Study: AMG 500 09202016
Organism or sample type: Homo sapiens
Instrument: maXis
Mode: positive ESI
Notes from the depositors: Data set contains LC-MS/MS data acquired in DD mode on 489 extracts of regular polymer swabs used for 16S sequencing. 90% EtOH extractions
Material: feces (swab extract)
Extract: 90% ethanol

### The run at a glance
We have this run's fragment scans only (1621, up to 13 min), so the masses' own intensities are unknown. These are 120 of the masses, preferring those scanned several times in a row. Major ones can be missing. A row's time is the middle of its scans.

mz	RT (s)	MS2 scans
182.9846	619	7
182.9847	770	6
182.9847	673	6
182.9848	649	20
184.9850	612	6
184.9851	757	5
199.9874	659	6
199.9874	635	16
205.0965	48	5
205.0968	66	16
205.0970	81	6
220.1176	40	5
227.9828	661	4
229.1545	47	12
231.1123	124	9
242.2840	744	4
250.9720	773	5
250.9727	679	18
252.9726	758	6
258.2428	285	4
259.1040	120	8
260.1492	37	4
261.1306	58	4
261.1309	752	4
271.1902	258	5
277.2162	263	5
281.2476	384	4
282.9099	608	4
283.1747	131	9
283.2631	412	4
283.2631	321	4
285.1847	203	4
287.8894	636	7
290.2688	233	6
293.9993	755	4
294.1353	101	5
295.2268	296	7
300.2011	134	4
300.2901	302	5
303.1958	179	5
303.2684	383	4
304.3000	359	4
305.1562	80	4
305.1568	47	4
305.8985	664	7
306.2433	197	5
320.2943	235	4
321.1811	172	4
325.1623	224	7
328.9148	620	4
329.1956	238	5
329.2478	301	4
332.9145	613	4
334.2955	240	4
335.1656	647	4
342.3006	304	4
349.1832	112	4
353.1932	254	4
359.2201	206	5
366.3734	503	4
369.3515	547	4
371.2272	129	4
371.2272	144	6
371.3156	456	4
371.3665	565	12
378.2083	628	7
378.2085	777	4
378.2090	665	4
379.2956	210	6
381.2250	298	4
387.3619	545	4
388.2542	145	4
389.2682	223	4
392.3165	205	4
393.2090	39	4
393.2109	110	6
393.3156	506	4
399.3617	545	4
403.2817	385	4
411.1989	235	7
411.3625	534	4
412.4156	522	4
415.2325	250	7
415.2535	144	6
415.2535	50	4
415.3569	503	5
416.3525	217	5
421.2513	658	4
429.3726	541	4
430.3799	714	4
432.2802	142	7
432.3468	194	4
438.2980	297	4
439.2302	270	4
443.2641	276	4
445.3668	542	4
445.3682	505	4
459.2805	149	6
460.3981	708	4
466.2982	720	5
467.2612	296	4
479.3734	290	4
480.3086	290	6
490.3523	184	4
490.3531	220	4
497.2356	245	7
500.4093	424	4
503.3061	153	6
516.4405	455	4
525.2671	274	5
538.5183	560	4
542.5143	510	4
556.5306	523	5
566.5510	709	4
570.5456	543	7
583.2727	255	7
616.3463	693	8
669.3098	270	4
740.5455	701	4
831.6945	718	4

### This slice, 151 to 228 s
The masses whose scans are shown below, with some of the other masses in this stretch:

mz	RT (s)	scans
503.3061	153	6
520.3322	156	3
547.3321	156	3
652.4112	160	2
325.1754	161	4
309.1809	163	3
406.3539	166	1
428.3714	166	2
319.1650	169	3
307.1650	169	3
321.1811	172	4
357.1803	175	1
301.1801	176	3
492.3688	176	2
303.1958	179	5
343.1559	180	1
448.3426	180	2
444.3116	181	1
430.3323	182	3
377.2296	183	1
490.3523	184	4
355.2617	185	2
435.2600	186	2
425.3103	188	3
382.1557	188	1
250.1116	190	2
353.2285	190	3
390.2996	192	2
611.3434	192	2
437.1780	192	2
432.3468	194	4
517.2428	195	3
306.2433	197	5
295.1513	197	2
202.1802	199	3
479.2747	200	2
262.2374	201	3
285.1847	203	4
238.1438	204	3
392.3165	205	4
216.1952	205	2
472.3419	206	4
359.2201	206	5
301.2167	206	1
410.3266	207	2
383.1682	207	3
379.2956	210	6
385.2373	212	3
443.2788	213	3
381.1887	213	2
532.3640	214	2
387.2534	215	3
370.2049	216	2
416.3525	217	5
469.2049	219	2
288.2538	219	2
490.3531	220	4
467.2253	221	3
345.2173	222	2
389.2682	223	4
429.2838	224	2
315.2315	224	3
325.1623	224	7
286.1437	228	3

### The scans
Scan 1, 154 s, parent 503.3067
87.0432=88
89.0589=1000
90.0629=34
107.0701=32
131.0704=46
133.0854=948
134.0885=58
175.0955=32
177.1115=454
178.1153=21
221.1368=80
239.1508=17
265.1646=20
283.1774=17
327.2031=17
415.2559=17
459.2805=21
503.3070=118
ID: Fragments: 133.0854 C6H13O3+, 89.0589 C4H9O2+. Putatively undecaethylene glycol (C22H46O12, [M+H]+): OCCOCCOCCOCCOCCOCCOCCOCCOCCOCCOCCO. (Organooxygen compounds)

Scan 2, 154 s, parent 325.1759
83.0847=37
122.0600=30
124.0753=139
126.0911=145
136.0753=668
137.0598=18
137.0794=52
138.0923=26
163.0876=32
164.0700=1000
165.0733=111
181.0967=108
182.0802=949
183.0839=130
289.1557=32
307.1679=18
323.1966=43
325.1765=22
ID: Tentative composition C16H25N2O5+. Another ion of the same compound would help confirm this.

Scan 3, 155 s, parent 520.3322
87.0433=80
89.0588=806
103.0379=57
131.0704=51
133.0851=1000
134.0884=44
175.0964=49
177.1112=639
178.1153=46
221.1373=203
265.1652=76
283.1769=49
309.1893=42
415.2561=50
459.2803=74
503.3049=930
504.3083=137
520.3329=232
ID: Elutes with scan 1, and together they fit one molecule, C22H46O12, as [M+H]+ there and [M+NH4]+ here. Neutral losses: H3N (ammonia) to 503.3049. [M+NH4]+ of C22H46O12. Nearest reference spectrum undecaethylene glycol, OCCOCCOCCOCCOCCOCCOCCOCCOCCOCCOCCO; the fit is partial, so an isomer is as likely. (Organic oxygen compounds > Organooxygen compounds)

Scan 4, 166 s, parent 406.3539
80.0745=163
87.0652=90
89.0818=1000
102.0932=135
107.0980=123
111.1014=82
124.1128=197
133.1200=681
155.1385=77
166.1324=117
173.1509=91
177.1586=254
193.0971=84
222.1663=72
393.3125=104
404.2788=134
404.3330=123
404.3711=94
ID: Small ions: 166.1324 C9H16N3+.

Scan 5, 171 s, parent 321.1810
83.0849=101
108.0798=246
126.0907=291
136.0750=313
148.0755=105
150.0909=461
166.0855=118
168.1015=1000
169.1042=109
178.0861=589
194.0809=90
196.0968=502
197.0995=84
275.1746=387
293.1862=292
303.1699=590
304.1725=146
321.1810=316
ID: Fragments: 303.1699 C17H23N2O3+, 178.0861 C10H12NO2+, 168.1015 C9H14NO2+, 150.0909 C9H12NO+. C17H25N2O4+; most likely C17H24N2O4 as [M+H]+. No structure assigned.

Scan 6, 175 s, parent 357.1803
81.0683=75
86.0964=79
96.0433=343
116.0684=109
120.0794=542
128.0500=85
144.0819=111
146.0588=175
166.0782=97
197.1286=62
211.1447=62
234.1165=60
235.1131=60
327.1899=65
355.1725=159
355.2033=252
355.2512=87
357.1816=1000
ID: Small ions: 120.0794 C8H10N+, 86.0964 C5H12N+.

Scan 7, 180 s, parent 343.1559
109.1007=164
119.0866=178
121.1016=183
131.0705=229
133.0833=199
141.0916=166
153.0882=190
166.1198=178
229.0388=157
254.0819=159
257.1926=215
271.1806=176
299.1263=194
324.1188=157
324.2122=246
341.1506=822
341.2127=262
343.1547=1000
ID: Small ions: 109.1007 C8H13+.

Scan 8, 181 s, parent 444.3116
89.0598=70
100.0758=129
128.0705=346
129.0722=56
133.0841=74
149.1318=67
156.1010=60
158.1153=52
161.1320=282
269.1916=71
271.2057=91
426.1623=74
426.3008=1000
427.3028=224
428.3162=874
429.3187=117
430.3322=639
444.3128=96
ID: Fragments: 161.1320 C12H17+, 149.1318 C11H17+, 128.0705 C6H10NO2+, 100.0758 C5H10NO+. Tentative composition C27H42NO4+.

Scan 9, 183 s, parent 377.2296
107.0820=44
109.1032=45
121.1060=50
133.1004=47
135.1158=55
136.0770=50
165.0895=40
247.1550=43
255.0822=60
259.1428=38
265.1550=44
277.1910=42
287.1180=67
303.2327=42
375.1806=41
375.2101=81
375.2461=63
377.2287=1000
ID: Assigned product ions: 165.0895 C10H13O2+, 135.1158 C10H15+, 133.1004 C10H13+. Tentative composition C20H34NaO5+.

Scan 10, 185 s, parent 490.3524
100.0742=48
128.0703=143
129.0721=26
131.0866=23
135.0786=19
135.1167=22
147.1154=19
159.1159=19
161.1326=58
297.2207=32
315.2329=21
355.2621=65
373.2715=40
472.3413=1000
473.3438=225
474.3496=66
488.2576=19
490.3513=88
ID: Composition C29H48NO5+; not identified further.

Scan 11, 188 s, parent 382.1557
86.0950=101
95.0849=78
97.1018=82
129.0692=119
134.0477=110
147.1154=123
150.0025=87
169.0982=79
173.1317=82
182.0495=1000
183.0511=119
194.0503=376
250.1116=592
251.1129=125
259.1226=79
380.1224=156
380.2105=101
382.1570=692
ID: Precursor loses C5H8O4 to 250.1116. Small ions: 173.1317 C13H17+, 147.1154 C11H15+, 129.0692 C10H9+, 95.0849 C7H11+.

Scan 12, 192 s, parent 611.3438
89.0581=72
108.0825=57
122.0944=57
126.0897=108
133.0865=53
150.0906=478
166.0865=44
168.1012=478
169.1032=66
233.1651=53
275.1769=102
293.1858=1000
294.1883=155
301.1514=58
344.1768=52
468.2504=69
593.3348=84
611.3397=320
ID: Peaks explained: 593.3348 C31H42FN8O3+, 275.1769 C21H23+, 233.1651 C11H22FN2O2+, 166.0865 C6H13FNO3+, 126.0897 C7H12NO+. Level 4: C31H43FN8O4 | [M+H]+.

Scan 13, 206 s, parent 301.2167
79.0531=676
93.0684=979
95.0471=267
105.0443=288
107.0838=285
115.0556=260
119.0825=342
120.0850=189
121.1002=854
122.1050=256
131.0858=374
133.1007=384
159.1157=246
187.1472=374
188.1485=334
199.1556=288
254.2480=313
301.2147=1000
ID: Assigned product ions: 121.1002 C9H13+, 93.0684 C7H9+. Tentative composition C20H29O2+.

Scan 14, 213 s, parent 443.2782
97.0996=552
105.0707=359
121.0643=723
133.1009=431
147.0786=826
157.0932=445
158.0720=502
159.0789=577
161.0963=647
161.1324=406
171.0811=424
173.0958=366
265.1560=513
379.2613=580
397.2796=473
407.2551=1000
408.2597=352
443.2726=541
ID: Precursor loses 2 H2O to 407.2551, CH2O2 + H2O to 379.2613. Small ions: 133.1009 C10H13+, 121.0643 C8H9O+.

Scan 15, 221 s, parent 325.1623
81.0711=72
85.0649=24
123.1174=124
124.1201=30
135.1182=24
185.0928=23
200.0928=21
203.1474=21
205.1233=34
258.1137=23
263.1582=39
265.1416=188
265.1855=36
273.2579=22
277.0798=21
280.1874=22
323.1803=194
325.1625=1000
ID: Small ions: 85.0649 C5H9O+.

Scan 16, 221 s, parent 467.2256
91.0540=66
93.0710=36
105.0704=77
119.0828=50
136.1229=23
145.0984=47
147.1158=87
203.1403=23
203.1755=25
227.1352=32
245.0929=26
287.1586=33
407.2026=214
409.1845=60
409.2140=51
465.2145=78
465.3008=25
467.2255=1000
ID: Precursor loses C2H4O2 to 407.2026. Small ions: 147.1158 C11H15+, 91.0540 C7H7+.

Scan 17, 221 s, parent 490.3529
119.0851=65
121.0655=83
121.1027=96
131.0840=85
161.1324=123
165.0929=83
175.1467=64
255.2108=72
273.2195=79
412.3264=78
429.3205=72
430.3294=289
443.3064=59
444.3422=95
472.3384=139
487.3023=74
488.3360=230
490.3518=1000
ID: Fragments: 472.3384 C29H46NO4+, 430.3294 C27H44NO3+, 161.1324 C12H17+. Composition C29H48NO5+; not identified further.

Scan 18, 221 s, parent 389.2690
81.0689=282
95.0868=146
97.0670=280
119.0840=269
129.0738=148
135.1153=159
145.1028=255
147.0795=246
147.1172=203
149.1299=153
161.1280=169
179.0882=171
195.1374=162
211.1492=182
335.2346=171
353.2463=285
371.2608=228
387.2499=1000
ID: Ranked ion formulas (unconfirmed): C24H37O4+, score 0.87. If C24H37O4+: peaks explained: 353.2463 C24H33O2+, 147.0795 C10H11O+, 119.0840 C9H11+, 81.0689 C6H9+. Precursor loses 2 H2O to 353.2463, 3 H2O to 335.2346.

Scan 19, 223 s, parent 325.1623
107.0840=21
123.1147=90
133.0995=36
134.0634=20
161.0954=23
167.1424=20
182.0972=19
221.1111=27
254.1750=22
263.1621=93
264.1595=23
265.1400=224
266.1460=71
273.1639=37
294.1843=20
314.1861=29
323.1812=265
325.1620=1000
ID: Tentative composition C15H26NaO6+. A better scan would help confirm this.

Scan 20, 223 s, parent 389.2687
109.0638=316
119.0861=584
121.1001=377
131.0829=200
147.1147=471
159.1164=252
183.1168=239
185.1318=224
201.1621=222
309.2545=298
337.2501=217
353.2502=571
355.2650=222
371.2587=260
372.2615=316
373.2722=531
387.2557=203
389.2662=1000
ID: Assigned ions: 309.2545 C23H33+, 159.1164 C12H15+, 121.1001 C9H13+, 109.0638 C7H9O+. Composition C24H37O4+; not identified further.

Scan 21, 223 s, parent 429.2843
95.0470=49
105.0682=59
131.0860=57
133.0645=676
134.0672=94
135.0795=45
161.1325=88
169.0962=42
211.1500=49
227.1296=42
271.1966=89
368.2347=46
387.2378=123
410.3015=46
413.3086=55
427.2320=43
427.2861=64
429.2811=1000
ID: Small ions: 169.0962 C8H13N2O2+, 135.0795 C9H11O+.

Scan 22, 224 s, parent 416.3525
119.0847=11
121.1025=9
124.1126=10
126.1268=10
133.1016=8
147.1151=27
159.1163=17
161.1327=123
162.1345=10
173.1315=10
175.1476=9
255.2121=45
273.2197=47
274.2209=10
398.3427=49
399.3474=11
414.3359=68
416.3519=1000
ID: Composition C27H46NO2+; not identified further. A better scan would help confirm this.

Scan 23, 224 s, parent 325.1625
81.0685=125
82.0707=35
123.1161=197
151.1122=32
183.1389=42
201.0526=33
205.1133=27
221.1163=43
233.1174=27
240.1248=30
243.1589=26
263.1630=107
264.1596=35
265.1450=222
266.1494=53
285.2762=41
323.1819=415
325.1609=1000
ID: Tentative composition C15H26NaO6+. A better scan would help confirm this.

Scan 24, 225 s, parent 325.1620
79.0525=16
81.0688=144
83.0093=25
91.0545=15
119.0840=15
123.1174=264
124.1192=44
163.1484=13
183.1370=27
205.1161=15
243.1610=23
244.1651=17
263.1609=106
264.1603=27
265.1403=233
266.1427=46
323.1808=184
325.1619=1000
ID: Tentative composition C15H26NaO6+. A better scan would help confirm this.

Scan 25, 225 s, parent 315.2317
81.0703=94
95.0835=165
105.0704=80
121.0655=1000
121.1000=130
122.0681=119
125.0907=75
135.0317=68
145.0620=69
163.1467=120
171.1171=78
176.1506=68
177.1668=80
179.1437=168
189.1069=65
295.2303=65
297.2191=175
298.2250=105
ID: Fragment formulas: 297.2191 C21H29O+, 163.1467 C12H19+, 121.1000 C9H13+. Tentative composition C21H31O2+.

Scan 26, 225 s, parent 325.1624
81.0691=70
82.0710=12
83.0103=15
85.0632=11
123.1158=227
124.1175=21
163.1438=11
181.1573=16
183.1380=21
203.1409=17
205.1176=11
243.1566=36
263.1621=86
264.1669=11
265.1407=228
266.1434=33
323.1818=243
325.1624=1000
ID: Precursor loses C2H4O2 to 265.1407. Small ions: 123.1158 C9H15+, 81.0691 C6H9+.

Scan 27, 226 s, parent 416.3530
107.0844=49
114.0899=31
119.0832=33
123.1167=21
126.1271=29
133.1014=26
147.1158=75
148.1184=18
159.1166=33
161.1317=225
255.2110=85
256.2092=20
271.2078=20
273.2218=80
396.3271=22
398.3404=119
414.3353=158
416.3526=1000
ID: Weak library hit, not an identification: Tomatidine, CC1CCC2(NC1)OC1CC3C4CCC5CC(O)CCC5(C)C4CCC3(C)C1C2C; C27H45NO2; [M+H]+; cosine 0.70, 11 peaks. Ranked ion formulas (unconfirmed): C27H46NO2+, score 0.90. The first would be C27H45NO2 as [M+H]+. If C27H46NO2+: assigned product ions: 398.3404 C27H44NO+, 161.1317 C12H17+. Precursor loses H2O to 398.3404.

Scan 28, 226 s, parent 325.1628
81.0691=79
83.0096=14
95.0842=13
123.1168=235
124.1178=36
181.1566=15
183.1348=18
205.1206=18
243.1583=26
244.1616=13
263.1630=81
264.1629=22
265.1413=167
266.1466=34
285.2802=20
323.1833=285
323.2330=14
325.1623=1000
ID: Precursor loses C2H4O2 to 265.1413. Small ions: 123.1168 C9H15+, 81.0691 C6H9+.

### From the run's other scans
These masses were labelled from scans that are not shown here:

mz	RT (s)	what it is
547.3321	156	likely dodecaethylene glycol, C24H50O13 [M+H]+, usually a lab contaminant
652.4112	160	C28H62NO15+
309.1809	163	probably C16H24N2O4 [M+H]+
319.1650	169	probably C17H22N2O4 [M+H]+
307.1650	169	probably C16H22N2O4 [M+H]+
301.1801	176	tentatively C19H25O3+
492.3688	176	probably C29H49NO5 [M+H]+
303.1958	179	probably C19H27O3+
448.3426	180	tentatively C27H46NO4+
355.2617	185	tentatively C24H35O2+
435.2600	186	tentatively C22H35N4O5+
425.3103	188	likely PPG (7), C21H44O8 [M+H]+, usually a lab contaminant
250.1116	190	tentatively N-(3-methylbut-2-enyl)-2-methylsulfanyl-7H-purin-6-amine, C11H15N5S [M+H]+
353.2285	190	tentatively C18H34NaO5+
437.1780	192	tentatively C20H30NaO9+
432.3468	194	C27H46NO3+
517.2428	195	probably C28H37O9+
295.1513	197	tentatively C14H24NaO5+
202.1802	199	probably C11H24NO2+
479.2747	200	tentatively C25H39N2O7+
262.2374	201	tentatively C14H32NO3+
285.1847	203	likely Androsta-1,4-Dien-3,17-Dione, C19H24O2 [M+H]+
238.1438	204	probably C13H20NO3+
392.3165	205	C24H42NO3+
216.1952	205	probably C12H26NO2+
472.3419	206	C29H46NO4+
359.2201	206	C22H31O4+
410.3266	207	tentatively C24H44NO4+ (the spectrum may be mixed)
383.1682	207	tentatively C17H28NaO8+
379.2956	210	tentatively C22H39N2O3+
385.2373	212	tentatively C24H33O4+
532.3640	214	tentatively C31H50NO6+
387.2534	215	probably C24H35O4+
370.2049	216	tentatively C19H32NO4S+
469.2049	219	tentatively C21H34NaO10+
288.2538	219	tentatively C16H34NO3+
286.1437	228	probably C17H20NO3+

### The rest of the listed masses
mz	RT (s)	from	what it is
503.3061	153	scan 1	putatively undecaethylene glycol, C22H46O12 [M+H]+, usually a lab contaminant
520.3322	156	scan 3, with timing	probably [M+NH4]+ of the molecule that gives 503.3061 (putatively undecaethylene glycol), usually a lab contaminant
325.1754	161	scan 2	tentatively C16H25N2O5+
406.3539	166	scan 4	unlabelled
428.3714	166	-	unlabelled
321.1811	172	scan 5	probably C17H24N2O4 [M+H]+
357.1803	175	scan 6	unlabelled
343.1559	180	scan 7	unlabelled
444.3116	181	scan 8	tentatively C27H42NO4+
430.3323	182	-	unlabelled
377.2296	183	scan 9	tentatively C20H34NaO5+
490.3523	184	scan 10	C29H48NO5+
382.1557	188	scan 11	unlabelled
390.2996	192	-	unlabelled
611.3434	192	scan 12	probably C31H43FN8O4 [M+H]+
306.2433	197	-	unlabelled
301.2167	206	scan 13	tentatively C20H29O2+
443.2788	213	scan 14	unlabelled
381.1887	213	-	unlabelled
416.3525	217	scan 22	probably C27H46NO2+
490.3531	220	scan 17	probably C29H48NO5+
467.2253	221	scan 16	unlabelled
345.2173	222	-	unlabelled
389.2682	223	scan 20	probably C24H37O4+
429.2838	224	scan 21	unlabelled
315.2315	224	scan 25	tentatively C21H31O2+
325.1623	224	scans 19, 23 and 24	tentatively C15H26NaO6+

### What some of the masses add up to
- At 153 s, 2 masses probably come from one molecule, putatively undecaethylene glycol (C22H46O12), usually a lab contaminant: 503.3061 [M+H]+ and 520.3322 [M+NH4]+.